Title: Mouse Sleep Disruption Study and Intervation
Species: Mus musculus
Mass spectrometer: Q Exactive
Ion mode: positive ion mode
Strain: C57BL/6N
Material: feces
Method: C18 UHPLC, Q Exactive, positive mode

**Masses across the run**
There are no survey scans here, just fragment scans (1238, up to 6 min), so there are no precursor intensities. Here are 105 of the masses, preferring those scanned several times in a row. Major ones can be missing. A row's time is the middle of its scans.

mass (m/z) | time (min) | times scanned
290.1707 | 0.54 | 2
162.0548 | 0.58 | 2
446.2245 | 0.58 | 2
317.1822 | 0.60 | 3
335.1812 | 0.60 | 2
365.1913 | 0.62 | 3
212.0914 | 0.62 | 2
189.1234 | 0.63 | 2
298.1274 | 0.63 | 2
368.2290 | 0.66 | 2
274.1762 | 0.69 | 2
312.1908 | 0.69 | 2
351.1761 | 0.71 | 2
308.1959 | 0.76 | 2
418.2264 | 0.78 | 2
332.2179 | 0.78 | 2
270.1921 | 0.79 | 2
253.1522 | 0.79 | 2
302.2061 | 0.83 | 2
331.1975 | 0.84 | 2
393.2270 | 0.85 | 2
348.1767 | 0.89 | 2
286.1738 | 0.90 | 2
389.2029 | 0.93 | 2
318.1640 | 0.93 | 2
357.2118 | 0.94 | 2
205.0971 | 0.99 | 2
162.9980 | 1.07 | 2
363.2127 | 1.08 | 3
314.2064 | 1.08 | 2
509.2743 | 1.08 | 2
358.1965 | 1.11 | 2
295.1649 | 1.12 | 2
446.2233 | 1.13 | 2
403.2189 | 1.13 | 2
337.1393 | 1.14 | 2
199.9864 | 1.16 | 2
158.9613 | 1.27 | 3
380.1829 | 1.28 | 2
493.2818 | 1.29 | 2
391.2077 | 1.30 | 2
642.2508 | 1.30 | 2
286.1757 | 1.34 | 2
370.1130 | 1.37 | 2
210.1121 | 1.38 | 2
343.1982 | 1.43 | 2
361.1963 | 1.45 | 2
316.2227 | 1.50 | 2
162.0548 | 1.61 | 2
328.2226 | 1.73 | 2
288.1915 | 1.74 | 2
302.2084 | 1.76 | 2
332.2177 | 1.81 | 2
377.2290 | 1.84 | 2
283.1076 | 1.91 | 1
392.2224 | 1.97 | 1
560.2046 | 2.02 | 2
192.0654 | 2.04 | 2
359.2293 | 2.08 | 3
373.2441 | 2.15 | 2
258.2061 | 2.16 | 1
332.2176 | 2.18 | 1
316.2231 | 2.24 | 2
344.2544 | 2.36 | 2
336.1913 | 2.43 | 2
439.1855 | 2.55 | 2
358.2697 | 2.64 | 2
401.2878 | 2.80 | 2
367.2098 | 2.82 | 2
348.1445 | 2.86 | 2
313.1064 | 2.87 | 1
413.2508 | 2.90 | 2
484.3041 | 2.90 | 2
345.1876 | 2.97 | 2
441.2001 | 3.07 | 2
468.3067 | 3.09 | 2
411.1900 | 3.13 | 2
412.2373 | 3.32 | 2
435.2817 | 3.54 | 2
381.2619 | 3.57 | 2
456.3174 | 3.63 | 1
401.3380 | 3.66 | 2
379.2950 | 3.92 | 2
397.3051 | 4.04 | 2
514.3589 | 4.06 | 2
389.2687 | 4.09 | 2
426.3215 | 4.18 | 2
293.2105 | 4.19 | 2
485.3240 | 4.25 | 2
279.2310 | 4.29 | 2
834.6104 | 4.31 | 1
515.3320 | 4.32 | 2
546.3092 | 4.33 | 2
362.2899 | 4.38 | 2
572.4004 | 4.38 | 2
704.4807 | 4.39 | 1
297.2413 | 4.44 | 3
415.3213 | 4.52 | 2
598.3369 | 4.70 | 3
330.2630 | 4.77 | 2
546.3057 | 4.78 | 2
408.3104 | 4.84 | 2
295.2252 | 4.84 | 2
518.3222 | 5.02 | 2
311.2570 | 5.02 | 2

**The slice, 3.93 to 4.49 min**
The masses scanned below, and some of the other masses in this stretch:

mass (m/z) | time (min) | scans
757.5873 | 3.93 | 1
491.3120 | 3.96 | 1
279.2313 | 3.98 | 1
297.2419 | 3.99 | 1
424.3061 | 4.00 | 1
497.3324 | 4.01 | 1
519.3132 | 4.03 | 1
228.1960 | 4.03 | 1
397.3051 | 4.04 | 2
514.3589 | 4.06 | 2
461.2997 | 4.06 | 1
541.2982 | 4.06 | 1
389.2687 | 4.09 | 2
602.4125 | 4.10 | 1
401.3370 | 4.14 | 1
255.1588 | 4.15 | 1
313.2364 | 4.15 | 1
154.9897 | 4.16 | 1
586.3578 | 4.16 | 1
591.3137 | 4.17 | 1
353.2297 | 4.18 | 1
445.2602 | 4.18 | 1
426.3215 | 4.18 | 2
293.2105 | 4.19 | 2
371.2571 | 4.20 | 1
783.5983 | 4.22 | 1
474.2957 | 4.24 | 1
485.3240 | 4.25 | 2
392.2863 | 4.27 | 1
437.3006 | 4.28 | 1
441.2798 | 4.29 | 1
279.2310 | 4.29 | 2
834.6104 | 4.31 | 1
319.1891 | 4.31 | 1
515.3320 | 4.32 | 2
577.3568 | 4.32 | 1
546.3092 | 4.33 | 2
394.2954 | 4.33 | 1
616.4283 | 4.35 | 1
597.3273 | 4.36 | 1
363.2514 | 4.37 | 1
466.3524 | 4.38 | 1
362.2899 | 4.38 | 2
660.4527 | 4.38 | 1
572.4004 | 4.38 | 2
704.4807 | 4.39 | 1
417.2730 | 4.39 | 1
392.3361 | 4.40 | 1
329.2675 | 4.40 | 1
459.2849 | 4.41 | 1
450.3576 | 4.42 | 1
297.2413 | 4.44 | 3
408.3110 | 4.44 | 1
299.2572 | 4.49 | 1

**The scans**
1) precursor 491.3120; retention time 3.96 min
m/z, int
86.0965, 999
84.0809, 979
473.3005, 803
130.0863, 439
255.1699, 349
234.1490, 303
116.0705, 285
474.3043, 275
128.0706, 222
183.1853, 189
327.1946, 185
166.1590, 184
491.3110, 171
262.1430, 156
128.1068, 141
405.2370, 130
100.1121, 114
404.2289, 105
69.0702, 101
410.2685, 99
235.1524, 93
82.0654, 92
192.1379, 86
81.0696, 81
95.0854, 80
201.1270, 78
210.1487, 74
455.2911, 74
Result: Best ion formula, uncertain: C27H43N2O6+. (p = 0.77).
Peak assignments:
m/z 69.0702 C5H9+
m/z 81.0696 C6H9+
m/z 82.0654 C5H8N+
m/z 84.0809 C5H10N+
m/z 86.0965 C5H12N+
m/z 95.0854 C7H11+
m/z 100.1121 C6H14N+
m/z 116.0705 C5H10NO2+
m/z 128.0706 C6H10NO2+
m/z 128.1068 C7H14NO+
m/z 130.0863 C6H12NO2+
m/z 166.1590 C11H20N+
m/z 183.1853 C11H23N2+
m/z 192.1379 C12H18NO+
m/z 201.1270 C14H17O+
m/z 210.1487 C12H20NO2+
m/z 234.1490 C14H20NO2+
m/z 255.1699 C13H23N2O3+
m/z 262.1430 C15H20NO3+
m/z 327.1946 C21H27O3+
m/z 404.2289 C22H32N2O5+•
m/z 405.2370 C22H33N2O5+
m/z 410.2685 C26H36NO3+
m/z 455.2911 C27H39N2O4+
m/z 473.3005 C27H41N2O5+
m/z 491.3110 C27H43N2O6+ precursor

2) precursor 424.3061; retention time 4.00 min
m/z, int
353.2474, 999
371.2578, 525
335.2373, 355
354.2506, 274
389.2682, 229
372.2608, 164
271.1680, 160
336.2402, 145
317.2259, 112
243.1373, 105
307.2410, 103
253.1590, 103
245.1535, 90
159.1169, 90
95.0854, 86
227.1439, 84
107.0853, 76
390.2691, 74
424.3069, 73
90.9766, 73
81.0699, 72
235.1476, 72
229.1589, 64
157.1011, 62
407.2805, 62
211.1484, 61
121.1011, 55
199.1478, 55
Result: [M+NH4]+ of C24H38O5; best candidate, uncertain: 7-Ketodeoxycholic acid, CC(CCC(=O)O)C1CCC2C3C(=O)CC4CC(O)CCC4(C)C3CC(O)C12C. (p = 0.65). Class: Steroids and steroid derivatives.
Peak assignments:
m/z 81.0699 C6H9+
m/z 95.0854 C7H11+
m/z 107.0853 C8H11+
m/z 121.1011 C9H13+
m/z 157.1011 C12H13+
m/z 159.1169 C12H15+
m/z 199.1478 C15H19+
m/z 211.1484 C16H19+
m/z 227.1439 C16H19O+
m/z 229.1589 C16H21O+
m/z 307.2410 C23H31+
m/z 335.2373 C24H31O+
m/z 353.2474 C24H33O2+
m/z 371.2578 C24H35O3+
m/z 389.2682 C24H37O4+
m/z 407.2805 C24H39O5+
m/z 424.3069 C24H42NO5+ precursor
Ranked candidates for C24H38O5 [M+NH4]+:
7-Ketodeoxycholic acid, CC(CCC(=O)O)C1CCC2C3C(=O)CC4CC(O)CCC4(C)C3CC(O)C12C 65%
none of these 35%

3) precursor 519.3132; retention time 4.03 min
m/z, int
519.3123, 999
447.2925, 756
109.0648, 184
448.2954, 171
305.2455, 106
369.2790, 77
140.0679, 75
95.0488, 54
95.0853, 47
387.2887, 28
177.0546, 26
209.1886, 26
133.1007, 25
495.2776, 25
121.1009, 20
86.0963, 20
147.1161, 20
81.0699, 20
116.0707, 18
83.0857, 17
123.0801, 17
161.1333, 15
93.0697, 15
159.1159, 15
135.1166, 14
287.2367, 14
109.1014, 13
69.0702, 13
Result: Ion C24H48NaO10+, likely [M+Na]+ of C24H48O10; structure open. This ion alone may not settle the call. (p = 0.77).
Peak assignments:
m/z 95.0488 C6H7O+
m/z 95.0853 C7H11+
m/z 109.0648 C7H9O+
m/z 305.2455 C18H34NaO2+
m/z 519.3123 C24H48NaO10+ precursor

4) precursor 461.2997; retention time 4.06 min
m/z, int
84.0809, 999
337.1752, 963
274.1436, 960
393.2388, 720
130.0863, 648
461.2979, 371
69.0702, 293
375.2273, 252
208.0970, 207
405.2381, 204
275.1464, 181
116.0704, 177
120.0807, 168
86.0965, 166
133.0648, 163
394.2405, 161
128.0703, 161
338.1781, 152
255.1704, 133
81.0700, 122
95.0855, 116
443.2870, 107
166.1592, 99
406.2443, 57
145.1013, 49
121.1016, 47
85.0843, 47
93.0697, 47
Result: Ion C26H41N2O5+, likely [M+H]+ of C26H40N2O5; structure open. (p = 0.88).
Peak assignments:
m/z 69.0702 C5H9+
m/z 81.0700 C6H9+
m/z 84.0809 C5H10N+
m/z 86.0965 C5H12N+
m/z 93.0697 C7H9+
m/z 95.0855 C7H11+
m/z 116.0704 C5H10NO2+
m/z 120.0807 C8H10N+
m/z 121.1016 C9H13+
m/z 128.0703 C6H10NO2+
m/z 130.0863 C6H12NO2+
m/z 133.0648 C9H9O+
m/z 145.1013 C11H13+
m/z 166.1592 C11H20N+
m/z 208.0970 C11H14NO3+
m/z 255.1704 C13H23N2O3+
m/z 274.1436 C16H20NO3+
m/z 337.1752 C17H25N2O5+
m/z 375.2273 C21H31N2O4+
m/z 393.2388 C21H33N2O5+
m/z 405.2381 C22H33N2O5+
m/z 461.2979 C26H41N2O5+ precursor

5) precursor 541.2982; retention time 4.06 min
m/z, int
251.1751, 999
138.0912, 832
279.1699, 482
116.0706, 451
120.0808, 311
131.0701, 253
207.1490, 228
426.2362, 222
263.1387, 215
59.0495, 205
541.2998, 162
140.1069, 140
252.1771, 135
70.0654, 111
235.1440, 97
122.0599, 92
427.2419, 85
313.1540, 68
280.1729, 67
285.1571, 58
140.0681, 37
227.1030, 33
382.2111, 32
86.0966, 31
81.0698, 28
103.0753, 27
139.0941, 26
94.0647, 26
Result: Ion C29H41N4O6+, likely [M+H]+ of C29H40N4O6; structure open. (p = 0.74).
Peak assignments:
m/z 59.0495 C3H7O+
m/z 70.0654 C4H8N+
m/z 116.0706 C5H10NO2+
m/z 120.0808 C8H10N+
m/z 122.0599 C7H8NO+
m/z 131.0701 C6H11O3+
m/z 138.0912 C8H12NO+
m/z 140.1069 C8H14NO+
m/z 207.1490 C12H19N2O+
m/z 235.1440 C13H19N2O2+
m/z 251.1751 C14H23N2O2+
m/z 263.1387 C14H19N2O3+
m/z 279.1699 C15H23N2O3+
m/z 313.1540 C18H21N2O3+
m/z 426.2362 C24H32N3O4+
m/z 541.2998 C29H41N4O6+ precursor

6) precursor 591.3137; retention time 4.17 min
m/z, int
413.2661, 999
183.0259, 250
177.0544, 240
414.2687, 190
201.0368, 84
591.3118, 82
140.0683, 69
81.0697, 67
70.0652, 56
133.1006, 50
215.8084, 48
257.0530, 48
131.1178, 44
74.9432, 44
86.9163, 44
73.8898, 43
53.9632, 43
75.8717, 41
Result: Ion C30H48NaO10+, likely [M+Na]+ of C30H48O10; structure open. (p = 0.91).
Peak assignments:
m/z 81.0697 C6H9+
m/z 133.1006 C10H13+
m/z 177.0544 C10H9O3+
m/z 183.0259 C6H8NaO5+
m/z 201.0368 C6H10NaO6+
m/z 591.3118 C30H48NaO10+ precursor

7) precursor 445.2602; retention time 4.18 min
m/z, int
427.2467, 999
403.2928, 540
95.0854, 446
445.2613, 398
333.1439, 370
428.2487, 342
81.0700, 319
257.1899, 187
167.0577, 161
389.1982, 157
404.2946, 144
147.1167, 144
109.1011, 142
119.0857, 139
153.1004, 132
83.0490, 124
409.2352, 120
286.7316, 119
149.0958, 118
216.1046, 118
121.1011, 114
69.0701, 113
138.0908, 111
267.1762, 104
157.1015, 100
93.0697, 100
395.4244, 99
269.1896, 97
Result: Precursor loses C4H8 to 389.1982. Small ions: 157.1015 C12H13+, 147.1167 C11H15+, 121.1011 C9H13+, 119.0857 C9H11+, 109.1011 C8H13+, 95.0854 C7H11+, 93.0697 C7H9+, 81.0700 C6H9+, 69.0701 C5H9+.

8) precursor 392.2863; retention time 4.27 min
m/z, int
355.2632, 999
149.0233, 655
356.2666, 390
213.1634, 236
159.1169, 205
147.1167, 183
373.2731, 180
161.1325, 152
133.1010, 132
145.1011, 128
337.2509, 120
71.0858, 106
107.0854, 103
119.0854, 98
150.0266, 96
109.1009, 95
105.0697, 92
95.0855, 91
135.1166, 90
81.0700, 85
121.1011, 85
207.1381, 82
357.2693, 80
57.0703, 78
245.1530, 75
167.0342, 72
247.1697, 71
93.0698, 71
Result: The ion is C24H39O4+. The selected precursor is its M+1 isotope peak. (p = 0.98)

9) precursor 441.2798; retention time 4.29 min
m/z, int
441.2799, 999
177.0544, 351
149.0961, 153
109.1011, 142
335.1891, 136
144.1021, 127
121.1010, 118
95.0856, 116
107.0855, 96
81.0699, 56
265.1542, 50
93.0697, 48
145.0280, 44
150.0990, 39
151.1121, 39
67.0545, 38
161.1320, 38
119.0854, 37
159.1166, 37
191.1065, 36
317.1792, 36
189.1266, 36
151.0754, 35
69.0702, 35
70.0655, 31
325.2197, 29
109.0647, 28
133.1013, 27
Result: Small ions: 161.1320 C12H17+, 159.1166 C12H15+, 151.1121 C10H15O+, 149.0961 C10H13O+, 144.1021 C7H14NO2+, 133.1013 C10H13+, 121.1010 C9H13+, 119.0854 C9H11+, 109.1011 C8H13+, 107.0855 C8H11+, 95.0856 C7H11+, 93.0697 C7H9+, 81.0699 C6H9+, 70.0655 C4H8N+, 69.0702 C5H9+, 67.0545 C5H7+.

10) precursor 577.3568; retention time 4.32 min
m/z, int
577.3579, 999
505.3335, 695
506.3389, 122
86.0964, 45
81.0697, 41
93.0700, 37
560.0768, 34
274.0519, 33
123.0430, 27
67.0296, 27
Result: Ion C27H54NaO11+, likely [M+Na]+ of C27H54O11; structure open. (p = 0.73).
Peak assignments:
m/z 81.0697 C6H9+
m/z 93.0700 C7H9+
m/z 505.3335 C24H50NaO9+
m/z 577.3579 C27H54NaO11+ precursor
Ranked candidates for C27H54O11 [M+Na]+:
CCCCCCCCOCCOCCOCCOCCOCCOCCOCCOCCOCCC(=O)O 51%
none of these 49%

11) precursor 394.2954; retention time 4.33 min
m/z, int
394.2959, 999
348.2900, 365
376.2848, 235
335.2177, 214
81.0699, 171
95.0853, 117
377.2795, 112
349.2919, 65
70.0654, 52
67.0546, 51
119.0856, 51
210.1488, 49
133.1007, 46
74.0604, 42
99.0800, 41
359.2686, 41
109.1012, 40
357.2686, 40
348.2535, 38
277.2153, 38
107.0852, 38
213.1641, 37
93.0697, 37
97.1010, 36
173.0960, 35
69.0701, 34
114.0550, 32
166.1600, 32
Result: Best ion formula, uncertain: C23H40NO4+. (p = 0.59).
Peak assignments:
m/z 67.0546 C5H7+
m/z 69.0701 C5H9+
m/z 70.0654 C4H8N+
m/z 74.0604 C3H8NO+
m/z 81.0699 C6H9+
m/z 93.0697 C7H9+
m/z 95.0853 C7H11+
m/z 97.1010 C7H13+
m/z 99.0800 C6H11O+
m/z 107.0852 C8H11+
m/z 109.1012 C8H13+
m/z 114.0550 C5H8NO2+
m/z 119.0856 C9H11+
m/z 133.1007 C10H13+
m/z 173.0960 C12H13O+
m/z 210.1488 C12H20NO2+
m/z 213.1641 C16H21+
m/z 277.2153 C18H29O2+
m/z 348.2535 C21H34NO3+
m/z 348.2900 C22H38NO2+
m/z 376.2848 C23H38NO3+
m/z 394.2959 C23H40NO4+ precursor

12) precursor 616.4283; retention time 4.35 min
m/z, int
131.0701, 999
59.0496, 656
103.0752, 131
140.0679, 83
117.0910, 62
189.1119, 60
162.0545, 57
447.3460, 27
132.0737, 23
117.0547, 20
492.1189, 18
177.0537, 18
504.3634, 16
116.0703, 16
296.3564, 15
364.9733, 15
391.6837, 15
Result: Ion C29H62NO12+, likely [M+NH4]+ of C29H58O12; structure open. (p = 0.72).
Peak assignments:
m/z 59.0496 C3H7O+
m/z 103.0752 C5H11O2+
m/z 117.0910 C6H13O2+
m/z 131.0701 C6H11O3+
m/z 162.0545 C9H8NO2+
m/z 189.1119 C9H17O4+

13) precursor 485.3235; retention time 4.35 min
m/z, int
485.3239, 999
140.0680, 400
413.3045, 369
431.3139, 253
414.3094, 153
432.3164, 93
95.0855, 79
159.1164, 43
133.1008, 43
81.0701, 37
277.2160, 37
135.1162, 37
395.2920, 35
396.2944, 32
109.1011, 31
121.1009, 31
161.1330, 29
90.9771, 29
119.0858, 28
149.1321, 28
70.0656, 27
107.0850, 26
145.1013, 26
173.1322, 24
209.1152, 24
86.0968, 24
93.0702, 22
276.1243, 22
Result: Best ion formula, uncertain: C30H45O5+. This scan alone may not settle the call. (p = 0.83).
Peak assignments:
m/z 81.0701 C6H9+
m/z 93.0702 C7H9+
m/z 95.0855 C7H11+
m/z 107.0850 C8H11+
m/z 109.1011 C8H13+
m/z 119.0858 C9H11+
m/z 121.1009 C9H13+
m/z 133.1008 C10H13+
m/z 135.1162 C10H15+
m/z 145.1013 C11H13+
m/z 149.1321 C11H17+
m/z 159.1164 C12H15+
m/z 161.1330 C12H17+
m/z 173.1322 C13H17+
m/z 277.2160 C18H29O2+
m/z 395.2920 C27H39O2+
m/z 413.3045 C27H41O3+
m/z 431.3139 C27H43O4+
m/z 485.3239 C30H45O5+ precursor

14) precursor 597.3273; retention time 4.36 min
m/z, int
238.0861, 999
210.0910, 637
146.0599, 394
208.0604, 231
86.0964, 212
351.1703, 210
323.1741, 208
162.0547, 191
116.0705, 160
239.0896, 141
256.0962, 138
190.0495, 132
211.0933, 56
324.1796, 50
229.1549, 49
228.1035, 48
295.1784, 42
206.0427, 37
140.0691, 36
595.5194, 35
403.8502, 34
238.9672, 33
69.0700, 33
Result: Small ions: 116.0705 C5H10NO2+, 86.0964 C5H12N+. Often a marker: 86.0964 (leucine or isoleucine immonium); isomers are possible.

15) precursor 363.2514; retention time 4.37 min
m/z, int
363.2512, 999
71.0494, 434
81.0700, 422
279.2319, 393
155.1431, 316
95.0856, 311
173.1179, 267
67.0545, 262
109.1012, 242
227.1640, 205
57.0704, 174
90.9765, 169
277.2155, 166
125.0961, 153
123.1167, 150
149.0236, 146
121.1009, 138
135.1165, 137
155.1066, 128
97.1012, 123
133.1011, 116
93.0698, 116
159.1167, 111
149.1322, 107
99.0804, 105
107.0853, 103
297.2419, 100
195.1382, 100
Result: Tentative formulas, best first: C22H35O4+ 0.66. Assuming C22H35O4+: peaks explained: 297.2419 C18H33O3+, 279.2319 C18H31O2+, 277.2155 C18H29O2+, 227.1640 C13H23O3+, 195.1382 C12H19O2+, 173.1179 C9H17O3+, 159.1167 C12H15+, 155.1431 C10H19O+, 155.1066 C9H15O2+, 149.1322 C11H17+, 149.0236 C8H5O3+, 135.1165 C10H15+, 133.1011 C10H13+, 125.0961 C8H13O+, 123.1167 C9H15+, 121.1009 C9H13+, 109.1012 C8H13+, 107.0853 C8H11+, 99.0804 C6H11O+, 97.1012 C7H13+, 95.0856 C7H11+, 93.0698 C7H9+, 81.0700 C6H9+, 71.0494 C4H7O+, 67.0545 C5H7+, 57.0704 C4H9+.

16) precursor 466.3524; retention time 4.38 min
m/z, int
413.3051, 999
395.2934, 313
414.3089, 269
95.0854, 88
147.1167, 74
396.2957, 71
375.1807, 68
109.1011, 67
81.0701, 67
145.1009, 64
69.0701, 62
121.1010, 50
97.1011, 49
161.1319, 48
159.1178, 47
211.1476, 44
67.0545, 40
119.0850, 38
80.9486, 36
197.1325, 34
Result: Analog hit: ChenoDeoxyCholic acid | CC(CCC(=O)O)C1CCC2C3C(O)CC4CC(O)CCC4(C)C3CCC12C | [M+NH4]+ | delta +56.0262 | +C3H4O. Formula C27H44O5, [M+NH4]+. The formula is firmer than the structure.
Peak assignments:
m/z 67.0545 C5H7+
m/z 69.0701 C5H9+
m/z 81.0701 C6H9+
m/z 95.0854 C7H11+
m/z 109.1011 C8H13+
m/z 119.0850 C9H11+
m/z 121.1010 C9H13+
m/z 145.1009 C11H13+
m/z 147.1167 C11H15+
m/z 161.1319 C12H17+
m/z 395.2934 C27H39O2+
m/z 413.3051 C27H41O3+

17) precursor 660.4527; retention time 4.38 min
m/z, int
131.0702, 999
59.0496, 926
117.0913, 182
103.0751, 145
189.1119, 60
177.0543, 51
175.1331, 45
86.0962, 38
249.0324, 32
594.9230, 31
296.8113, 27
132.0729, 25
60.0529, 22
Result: Small ions: 117.0913 C6H13O2+, 59.0496 C3H7O+. Tentative formulas, best first: C31H66NO13+ 0.38.

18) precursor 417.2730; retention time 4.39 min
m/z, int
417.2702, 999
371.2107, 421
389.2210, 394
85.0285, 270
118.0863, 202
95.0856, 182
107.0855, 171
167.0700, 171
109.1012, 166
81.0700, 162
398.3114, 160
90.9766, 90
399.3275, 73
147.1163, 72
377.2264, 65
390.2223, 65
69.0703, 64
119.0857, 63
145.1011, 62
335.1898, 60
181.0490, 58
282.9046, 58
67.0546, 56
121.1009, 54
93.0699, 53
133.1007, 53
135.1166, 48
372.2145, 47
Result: Small ions: 147.1163 C11H15+, 145.1011 C11H13+, 135.1166 C10H15+, 133.1007 C10H13+, 121.1009 C9H13+, 119.0857 C9H11+, 118.0863 C5H12NO2+, 109.1012 C8H13+, 107.0855 C8H11+, 95.0856 C7H11+, 93.0699 C7H9+, 85.0285 C4H5O2+, 81.0700 C6H9+, 69.0703 C5H9+, 67.0546 C5H7+.

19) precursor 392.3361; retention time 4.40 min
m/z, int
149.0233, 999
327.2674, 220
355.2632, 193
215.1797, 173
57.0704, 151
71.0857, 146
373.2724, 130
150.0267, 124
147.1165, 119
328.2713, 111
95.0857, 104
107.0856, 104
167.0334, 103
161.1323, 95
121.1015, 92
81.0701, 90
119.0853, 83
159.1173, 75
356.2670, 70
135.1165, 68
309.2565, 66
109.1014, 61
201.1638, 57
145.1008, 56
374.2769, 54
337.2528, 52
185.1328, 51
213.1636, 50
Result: Small ions: 161.1323 C12H17+, 159.1173 C12H15+, 147.1165 C11H15+, 145.1008 C11H13+, 135.1165 C10H15+, 121.1015 C9H13+, 119.0853 C9H11+, 109.1014 C8H13+, 107.0856 C8H11+, 95.0857 C7H11+, 81.0701 C6H9+, 71.0857 C5H11+, 57.0704 C4H9+.

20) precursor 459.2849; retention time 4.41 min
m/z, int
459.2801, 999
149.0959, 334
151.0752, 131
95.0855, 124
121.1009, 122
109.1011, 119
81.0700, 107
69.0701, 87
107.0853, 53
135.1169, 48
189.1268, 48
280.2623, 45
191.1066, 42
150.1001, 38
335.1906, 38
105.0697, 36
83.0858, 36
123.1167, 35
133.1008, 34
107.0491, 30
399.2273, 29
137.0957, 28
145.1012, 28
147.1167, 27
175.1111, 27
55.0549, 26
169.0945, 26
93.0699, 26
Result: Small ions: 147.1167 C11H15+, 145.1012 C11H13+, 135.1169 C10H15+, 133.1008 C10H13+, 123.1167 C9H15+, 121.1009 C9H13+, 109.1011 C8H13+, 107.0853 C8H11+, 105.0697 C8H9+, 95.0855 C7H11+, 93.0699 C7H9+, 83.0858 C6H11+, 81.0700 C6H9+, 69.0701 C5H9+, 55.0549 C4H7+. Tentative formulas, best first: C26H39N2O5+ 0.37.

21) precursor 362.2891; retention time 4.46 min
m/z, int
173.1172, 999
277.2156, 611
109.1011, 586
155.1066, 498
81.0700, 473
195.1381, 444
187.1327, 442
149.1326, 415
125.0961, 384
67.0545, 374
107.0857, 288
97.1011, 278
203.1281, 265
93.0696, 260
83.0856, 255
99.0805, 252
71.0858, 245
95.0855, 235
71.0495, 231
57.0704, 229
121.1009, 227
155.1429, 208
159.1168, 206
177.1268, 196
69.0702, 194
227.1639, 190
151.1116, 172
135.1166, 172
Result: Ion C19H40NO5+, likely [M+NH4]+ of C19H36O5; structure open. (p = 0.97).
Peak assignments:
m/z 57.0704 C4H9+
m/z 67.0545 C5H7+
m/z 69.0702 C5H9+
m/z 71.0495 C4H7O+
m/z 71.0858 C5H11+
m/z 81.0700 C6H9+
m/z 83.0856 C6H11+
m/z 93.0696 C7H9+
m/z 95.0855 C7H11+
m/z 97.1011 C7H13+
m/z 99.0805 C6H11O+
m/z 107.0857 C8H11+
m/z 109.1011 C8H13+
m/z 121.1009 C9H13+
m/z 125.0961 C8H13O+
m/z 135.1166 C10H15+
m/z 149.1326 C11H17+
m/z 151.1116 C10H15O+
m/z 155.1066 C9H15O2+
m/z 155.1429 C10H19O+
m/z 159.1168 C12H15+
m/z 173.1172 C9H17O3+
m/z 177.1268 C12H17O+
m/z 187.1327 C10H19O3+
m/z 195.1381 C12H19O2+
m/z 203.1281 C10H19O4+
m/z 277.2156 C18H29O2+

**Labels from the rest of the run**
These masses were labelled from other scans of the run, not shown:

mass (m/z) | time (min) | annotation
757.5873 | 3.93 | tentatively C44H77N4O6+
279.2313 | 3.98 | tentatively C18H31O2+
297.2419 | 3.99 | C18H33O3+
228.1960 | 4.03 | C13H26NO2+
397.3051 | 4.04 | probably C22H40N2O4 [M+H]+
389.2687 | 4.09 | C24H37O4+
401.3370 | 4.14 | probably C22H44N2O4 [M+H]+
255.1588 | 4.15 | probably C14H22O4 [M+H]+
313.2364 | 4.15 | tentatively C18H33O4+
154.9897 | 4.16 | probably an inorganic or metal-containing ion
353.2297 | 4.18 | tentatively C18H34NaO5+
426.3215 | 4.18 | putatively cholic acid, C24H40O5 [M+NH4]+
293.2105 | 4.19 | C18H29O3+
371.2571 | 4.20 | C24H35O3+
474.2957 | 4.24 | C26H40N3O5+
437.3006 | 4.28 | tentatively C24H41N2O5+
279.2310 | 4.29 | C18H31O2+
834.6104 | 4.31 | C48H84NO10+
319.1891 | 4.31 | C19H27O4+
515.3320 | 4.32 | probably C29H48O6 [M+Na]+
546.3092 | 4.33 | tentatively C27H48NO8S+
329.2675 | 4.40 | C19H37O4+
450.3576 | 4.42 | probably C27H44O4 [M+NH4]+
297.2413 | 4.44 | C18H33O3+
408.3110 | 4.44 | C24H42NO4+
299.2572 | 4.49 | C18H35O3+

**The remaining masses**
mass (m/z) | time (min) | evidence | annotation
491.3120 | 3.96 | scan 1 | tentatively C27H43N2O6+
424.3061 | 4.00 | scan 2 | tentatively 7-Ketodeoxycholic acid, C24H38O5 [M+NH4]+
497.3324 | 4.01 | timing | probably [M+H]+ of the molecule that gives 519.3132 (C24H48O10)
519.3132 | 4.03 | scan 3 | probably C24H48O10 [M+Na]+
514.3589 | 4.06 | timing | probably [M+NH4]+ of the molecule that gives 519.3132 (C24H48O10)
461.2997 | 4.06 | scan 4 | probably C26H40N2O5 [M+H]+
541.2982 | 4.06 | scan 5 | probably C29H40N4O6 [M+H]+
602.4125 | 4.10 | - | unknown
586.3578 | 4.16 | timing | probably [M+NH4]+ of the molecule that gives 591.3137 (C30H48O10)
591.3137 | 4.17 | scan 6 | probably C30H48O10 [M+Na]+
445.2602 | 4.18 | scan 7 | unknown
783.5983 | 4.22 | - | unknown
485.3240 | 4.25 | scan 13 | tentatively C30H45O5+
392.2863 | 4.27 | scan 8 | perhaps an isotope peak of C24H39O4+
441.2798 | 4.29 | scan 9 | unknown
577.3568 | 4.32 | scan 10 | probably C27H54O11 [M+Na]+
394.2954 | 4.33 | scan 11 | tentatively C23H40NO4+
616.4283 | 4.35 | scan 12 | probably C29H58O12 [M+NH4]+
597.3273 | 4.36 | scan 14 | unknown
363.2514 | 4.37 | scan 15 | unknown
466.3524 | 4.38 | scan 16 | probably C27H44O5 [M+NH4]+
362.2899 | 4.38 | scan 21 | probably C19H36O5 [M+NH4]+
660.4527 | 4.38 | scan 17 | unknown
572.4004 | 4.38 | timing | probably [M+NH4]+ of the molecule that gives 577.3568 (C27H54O11)
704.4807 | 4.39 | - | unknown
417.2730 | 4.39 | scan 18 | unknown
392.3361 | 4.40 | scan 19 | unknown
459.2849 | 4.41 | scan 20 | unknown

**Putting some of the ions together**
- At 4.03 min, 3 masses probably come from one molecule, C24H48O10: 519.3132 [M+Na]+, 497.3324 [M+H]+ and 514.3589 [M+NH4]+.
- At 4.17 min, 2 masses probably come from one molecule, C30H48O10: 591.3137 [M+Na]+ and 586.3578 [M+NH4]+.
- At 4.32 min, 2 masses probably come from one molecule, C27H54O11: 577.3568 [M+Na]+ and 572.4004 [M+NH4]+.